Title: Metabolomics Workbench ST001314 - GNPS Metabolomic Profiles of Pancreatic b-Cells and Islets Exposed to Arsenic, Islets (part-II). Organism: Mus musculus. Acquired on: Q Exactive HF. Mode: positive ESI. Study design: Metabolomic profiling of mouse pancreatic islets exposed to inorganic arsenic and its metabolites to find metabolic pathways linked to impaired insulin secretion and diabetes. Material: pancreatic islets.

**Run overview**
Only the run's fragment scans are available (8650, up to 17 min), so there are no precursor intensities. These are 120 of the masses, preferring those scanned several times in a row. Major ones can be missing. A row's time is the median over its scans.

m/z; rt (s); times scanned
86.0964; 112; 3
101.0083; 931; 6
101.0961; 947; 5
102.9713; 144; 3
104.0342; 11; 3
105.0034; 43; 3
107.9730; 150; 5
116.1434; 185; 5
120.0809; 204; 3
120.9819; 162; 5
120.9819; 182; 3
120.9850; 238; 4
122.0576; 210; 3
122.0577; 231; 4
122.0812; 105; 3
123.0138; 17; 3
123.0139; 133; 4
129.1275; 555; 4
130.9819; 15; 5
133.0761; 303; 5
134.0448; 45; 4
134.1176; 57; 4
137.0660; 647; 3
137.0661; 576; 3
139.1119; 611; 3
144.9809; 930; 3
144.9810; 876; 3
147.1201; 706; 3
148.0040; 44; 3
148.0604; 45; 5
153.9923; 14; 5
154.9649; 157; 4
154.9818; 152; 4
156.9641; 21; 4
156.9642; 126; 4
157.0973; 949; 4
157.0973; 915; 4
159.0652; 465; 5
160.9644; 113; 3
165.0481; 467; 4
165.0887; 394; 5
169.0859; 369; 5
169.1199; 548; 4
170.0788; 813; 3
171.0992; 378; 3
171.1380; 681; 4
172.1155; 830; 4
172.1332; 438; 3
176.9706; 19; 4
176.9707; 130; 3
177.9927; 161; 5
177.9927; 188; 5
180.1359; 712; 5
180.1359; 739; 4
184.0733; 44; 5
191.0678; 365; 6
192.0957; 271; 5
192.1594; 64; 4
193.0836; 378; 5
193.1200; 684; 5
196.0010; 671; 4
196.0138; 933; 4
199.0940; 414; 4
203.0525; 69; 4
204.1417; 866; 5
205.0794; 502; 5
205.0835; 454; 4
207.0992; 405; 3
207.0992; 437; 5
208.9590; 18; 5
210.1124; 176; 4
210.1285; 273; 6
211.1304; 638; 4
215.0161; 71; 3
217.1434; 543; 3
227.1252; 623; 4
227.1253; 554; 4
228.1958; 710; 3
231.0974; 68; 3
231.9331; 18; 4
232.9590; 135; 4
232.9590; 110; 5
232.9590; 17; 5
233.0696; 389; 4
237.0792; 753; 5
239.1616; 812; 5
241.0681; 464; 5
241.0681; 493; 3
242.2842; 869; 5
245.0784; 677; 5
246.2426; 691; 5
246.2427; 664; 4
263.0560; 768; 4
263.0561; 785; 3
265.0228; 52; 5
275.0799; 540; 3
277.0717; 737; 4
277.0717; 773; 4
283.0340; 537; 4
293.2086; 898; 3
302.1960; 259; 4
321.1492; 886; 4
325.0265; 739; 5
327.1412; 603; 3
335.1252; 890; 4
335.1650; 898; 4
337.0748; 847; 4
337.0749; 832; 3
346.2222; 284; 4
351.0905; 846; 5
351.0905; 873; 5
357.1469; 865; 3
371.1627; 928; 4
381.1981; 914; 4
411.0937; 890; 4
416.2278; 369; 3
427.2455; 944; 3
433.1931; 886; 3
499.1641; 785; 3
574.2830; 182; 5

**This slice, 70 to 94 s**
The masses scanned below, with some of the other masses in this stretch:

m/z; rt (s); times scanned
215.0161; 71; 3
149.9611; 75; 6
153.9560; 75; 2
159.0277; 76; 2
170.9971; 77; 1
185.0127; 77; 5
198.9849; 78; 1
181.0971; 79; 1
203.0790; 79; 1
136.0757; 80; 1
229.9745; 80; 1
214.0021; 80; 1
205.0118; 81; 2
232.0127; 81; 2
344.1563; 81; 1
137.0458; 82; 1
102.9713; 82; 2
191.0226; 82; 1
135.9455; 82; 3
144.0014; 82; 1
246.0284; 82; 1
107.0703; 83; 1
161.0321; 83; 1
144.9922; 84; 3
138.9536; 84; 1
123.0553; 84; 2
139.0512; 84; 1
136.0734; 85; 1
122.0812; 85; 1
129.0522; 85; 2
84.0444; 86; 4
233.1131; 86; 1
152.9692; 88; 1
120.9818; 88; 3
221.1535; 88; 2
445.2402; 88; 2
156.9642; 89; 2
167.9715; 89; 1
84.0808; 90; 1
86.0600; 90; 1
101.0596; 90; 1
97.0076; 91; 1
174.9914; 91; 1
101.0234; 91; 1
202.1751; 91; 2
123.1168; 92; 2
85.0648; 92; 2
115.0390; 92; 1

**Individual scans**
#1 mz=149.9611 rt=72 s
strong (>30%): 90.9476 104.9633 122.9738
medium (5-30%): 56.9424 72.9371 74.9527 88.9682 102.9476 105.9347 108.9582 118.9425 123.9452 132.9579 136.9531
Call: Reads as inorganic or metal-containing ion. Confidence 0.80.

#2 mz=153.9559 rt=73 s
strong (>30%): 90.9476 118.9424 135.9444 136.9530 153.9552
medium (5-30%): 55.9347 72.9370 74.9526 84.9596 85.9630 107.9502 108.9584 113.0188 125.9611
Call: Reads as inorganic or metal-containing ion. Confidence 0.80.

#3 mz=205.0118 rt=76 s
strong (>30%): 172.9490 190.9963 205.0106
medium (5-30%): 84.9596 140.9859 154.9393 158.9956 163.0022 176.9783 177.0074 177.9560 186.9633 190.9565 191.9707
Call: Reads as inorganic or metal-containing ion. Confidence 0.80.

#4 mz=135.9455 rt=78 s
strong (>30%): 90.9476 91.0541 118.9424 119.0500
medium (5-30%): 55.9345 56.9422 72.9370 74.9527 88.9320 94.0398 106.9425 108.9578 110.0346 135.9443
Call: Reads as inorganic or metal-containing ion. Confidence 0.80.

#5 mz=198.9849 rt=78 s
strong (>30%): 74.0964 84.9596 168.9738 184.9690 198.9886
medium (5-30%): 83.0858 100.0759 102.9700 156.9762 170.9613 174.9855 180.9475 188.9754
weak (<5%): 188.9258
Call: Reads as inorganic or metal-containing ion. Confidence 0.80.

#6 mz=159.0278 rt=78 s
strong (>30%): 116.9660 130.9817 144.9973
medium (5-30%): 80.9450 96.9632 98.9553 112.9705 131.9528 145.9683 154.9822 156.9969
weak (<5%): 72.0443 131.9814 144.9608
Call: Reads as inorganic or metal-containing ion. Confidence 0.80.

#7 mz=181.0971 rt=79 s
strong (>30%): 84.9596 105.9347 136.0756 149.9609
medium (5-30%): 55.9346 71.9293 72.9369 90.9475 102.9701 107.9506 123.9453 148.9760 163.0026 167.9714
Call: The ion is C9H13N2O2+. Some main peaks are unassigned, so the spectrum may be mixed.

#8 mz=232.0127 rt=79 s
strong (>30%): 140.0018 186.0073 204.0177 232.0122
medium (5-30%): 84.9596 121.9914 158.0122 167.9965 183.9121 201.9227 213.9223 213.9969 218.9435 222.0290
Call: Likely calcium adduct ion: CaC6H10NO6+. A better scan would help confirm this. Confidence 0.93.

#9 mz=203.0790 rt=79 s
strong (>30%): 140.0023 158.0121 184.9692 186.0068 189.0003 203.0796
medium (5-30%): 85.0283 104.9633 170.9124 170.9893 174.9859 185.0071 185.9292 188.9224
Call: Best ion formula, uncertain: C9H12N2NaO2+. This ion alone may not settle the call. Some main peaks are unassigned, so the spectrum may be mixed.

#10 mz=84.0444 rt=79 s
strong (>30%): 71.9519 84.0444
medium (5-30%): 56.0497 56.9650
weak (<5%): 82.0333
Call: The ion is C4H6NO+. This ion alone may not settle the call.

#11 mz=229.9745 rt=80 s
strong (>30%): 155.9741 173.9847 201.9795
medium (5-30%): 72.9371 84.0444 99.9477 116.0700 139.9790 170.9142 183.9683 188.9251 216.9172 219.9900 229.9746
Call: Reads as inorganic or metal-containing ion. Confidence 0.80.

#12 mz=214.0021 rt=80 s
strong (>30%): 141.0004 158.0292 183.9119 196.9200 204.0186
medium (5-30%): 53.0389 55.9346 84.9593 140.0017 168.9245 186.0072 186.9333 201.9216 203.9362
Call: Neutral losses: CO to 186.0072, C2H2O3 to 140.0017, C5H7NO3 to 84.9593.

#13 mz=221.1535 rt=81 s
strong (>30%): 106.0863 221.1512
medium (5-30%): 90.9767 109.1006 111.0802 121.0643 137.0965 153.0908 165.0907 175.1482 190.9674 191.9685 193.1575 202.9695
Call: The ion at 111.0802 would be the monomer if this is a proton-bound dimer. Neutral losses: CO to 193.1575, CH2O2 to 175.1482, C4H8 to 165.0907, C5H8 to 153.0908.

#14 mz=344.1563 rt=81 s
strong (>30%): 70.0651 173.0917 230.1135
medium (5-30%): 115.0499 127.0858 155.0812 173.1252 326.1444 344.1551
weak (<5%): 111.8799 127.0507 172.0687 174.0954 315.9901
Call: [M+H]+ of C13H21N5O6; a weak lead is NCC(=O)NCC(=O)NCC(=O)N1CCCC1C(=O)NCC(=O)O or something close to it. Confidence 0.53. Class: Polypeptides.
Assigned peaks:
70.0651 C4H8N+
115.0499 C4H7N2O2+
127.0507 C5H7N2O2+
127.0858 C6H11N2O+
155.0812 C7H11N2O2+
173.0917 C7H13N2O3+
230.1135 C9H16N3O4+
344.1551 precursor

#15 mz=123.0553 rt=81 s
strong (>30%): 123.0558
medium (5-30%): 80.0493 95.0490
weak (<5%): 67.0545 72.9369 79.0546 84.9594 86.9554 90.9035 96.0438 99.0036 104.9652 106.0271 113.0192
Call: The ion is C6H7N2O+.

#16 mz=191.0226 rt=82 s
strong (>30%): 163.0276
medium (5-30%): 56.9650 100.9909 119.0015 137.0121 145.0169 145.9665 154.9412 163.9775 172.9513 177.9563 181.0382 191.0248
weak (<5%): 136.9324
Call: Reads as inorganic or metal-containing ion. A better scan would help confirm this. Confidence 0.78.

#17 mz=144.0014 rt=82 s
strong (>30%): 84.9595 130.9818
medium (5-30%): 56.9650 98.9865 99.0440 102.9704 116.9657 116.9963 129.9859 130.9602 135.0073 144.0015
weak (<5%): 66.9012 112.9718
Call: Reads as inorganic or metal-containing ion. Confidence 0.80.

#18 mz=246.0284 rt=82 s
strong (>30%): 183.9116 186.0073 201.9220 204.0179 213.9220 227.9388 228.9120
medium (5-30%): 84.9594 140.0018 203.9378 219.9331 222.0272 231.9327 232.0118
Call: Reads as inorganic or metal-containing ion. Confidence 0.80.

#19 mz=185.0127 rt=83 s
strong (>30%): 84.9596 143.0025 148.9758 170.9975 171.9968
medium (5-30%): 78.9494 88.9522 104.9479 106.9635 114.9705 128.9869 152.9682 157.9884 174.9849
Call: Reads as inorganic or metal-containing ion. Confidence 0.80.

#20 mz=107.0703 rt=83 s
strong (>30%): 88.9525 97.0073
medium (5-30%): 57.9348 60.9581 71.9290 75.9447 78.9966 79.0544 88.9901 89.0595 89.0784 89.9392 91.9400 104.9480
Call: Best ion formula, uncertain: C4H11O3+. The call may need more than this one scan. Some main peaks are unassigned, so the spectrum may be mixed.

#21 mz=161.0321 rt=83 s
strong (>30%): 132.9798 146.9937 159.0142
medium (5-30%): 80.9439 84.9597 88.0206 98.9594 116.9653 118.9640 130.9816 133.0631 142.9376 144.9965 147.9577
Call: Reads as inorganic or metal-containing ion. Confidence 0.80.

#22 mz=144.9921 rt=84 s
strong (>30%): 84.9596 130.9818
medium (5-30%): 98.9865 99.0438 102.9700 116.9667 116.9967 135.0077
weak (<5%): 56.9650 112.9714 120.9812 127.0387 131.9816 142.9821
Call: Reads as inorganic or metal-containing ion. Confidence 0.80.

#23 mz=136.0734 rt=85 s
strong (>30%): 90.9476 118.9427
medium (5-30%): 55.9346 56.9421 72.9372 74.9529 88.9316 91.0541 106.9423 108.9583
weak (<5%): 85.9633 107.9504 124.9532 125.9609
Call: Reads as inorganic or metal-containing ion. Confidence 0.80.

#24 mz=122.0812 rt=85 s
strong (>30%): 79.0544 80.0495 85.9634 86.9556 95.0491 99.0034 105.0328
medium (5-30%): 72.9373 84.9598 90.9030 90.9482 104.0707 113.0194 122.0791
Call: The ion is C4H12NO3+. This ion alone may not settle the call. Some main peaks are unassigned, so the spectrum may be mixed.

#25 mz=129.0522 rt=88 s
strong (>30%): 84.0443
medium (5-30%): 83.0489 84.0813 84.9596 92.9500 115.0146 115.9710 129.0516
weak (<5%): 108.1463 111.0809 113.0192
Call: Best ion formula, uncertain: C4H10NaO3+. The call may need more than this one scan. Some main peaks are unassigned, so the spectrum may be mixed.

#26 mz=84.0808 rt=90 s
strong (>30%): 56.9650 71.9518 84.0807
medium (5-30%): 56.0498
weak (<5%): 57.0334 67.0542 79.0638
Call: The ion is C5H10N+.

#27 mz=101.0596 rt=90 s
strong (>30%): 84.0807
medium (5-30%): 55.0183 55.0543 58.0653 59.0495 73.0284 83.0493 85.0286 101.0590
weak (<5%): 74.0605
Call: Neutral losses: H2O to 83.0493, C2H4 to 73.0284, C2H2O to 59.0495, CH2O2 to 55.0543.

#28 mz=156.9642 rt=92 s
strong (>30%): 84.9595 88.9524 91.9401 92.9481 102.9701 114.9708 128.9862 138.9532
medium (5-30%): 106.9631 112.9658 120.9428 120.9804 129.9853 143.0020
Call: Reads as inorganic or metal-containing ion. Confidence 0.80.

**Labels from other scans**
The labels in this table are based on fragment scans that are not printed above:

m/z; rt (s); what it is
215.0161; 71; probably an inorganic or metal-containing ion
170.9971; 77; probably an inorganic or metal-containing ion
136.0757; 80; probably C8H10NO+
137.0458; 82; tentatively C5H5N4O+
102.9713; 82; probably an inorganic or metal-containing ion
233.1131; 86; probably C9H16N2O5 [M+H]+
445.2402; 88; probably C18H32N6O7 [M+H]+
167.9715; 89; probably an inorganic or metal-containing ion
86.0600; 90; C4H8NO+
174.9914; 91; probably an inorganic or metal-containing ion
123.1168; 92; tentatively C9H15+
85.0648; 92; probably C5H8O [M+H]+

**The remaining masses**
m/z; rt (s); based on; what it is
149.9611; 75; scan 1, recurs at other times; probably an inorganic or metal-containing ion (perhaps background, or a peak's tail)
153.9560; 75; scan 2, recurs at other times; probably an inorganic or metal-containing ion (perhaps background, or a peak's tail)
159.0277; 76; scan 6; probably an inorganic or metal-containing ion
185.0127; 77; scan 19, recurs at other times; probably an inorganic or metal-containing ion (perhaps background, or a peak's tail)
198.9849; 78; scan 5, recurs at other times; probably an inorganic or metal-containing ion (perhaps background, or a peak's tail)
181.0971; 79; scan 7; probably C9H13N2O2+ (the spectrum may be mixed)
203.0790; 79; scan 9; tentatively C9H12N2NaO2+ (the spectrum may be mixed)
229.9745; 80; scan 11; probably an inorganic or metal-containing ion
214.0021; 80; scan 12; unknown
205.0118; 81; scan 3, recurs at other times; probably an inorganic or metal-containing ion (perhaps background, or a peak's tail)
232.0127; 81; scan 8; probably a calcium adduct ion
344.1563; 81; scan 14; tentatively NCC(=O)NCC(=O)NCC(=O)N1CCCC1C(=O)NCC(=O)O or an isomer, C13H21N5O6 [M+H]+
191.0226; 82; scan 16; probably an inorganic or metal-containing ion
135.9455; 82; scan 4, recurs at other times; probably an inorganic or metal-containing ion (perhaps background, or a peak's tail)
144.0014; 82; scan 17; probably an inorganic or metal-containing ion
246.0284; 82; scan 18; probably an inorganic or metal-containing ion
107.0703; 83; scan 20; tentatively C4H11O3+ (the spectrum may be mixed)
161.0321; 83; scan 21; probably an inorganic or metal-containing ion
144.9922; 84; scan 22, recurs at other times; probably an inorganic or metal-containing ion (perhaps background, or a peak's tail)
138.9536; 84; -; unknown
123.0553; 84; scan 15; probably C6H7N2O+
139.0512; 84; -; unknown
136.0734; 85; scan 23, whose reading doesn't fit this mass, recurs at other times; unknown (perhaps background, or a peak's tail)
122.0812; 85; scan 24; probably C4H12NO3+ (the spectrum may be mixed)
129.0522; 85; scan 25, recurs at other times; tentatively C4H10NaO3+ (the spectrum may be mixed) (perhaps background, or a peak's tail)
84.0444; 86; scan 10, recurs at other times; probably C4H6NO+ (perhaps background, or a peak's tail)
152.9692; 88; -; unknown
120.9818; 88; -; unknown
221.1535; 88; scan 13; unknown
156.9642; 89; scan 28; probably an inorganic or metal-containing ion
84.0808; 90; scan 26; probably C5H10N+
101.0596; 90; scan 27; unknown
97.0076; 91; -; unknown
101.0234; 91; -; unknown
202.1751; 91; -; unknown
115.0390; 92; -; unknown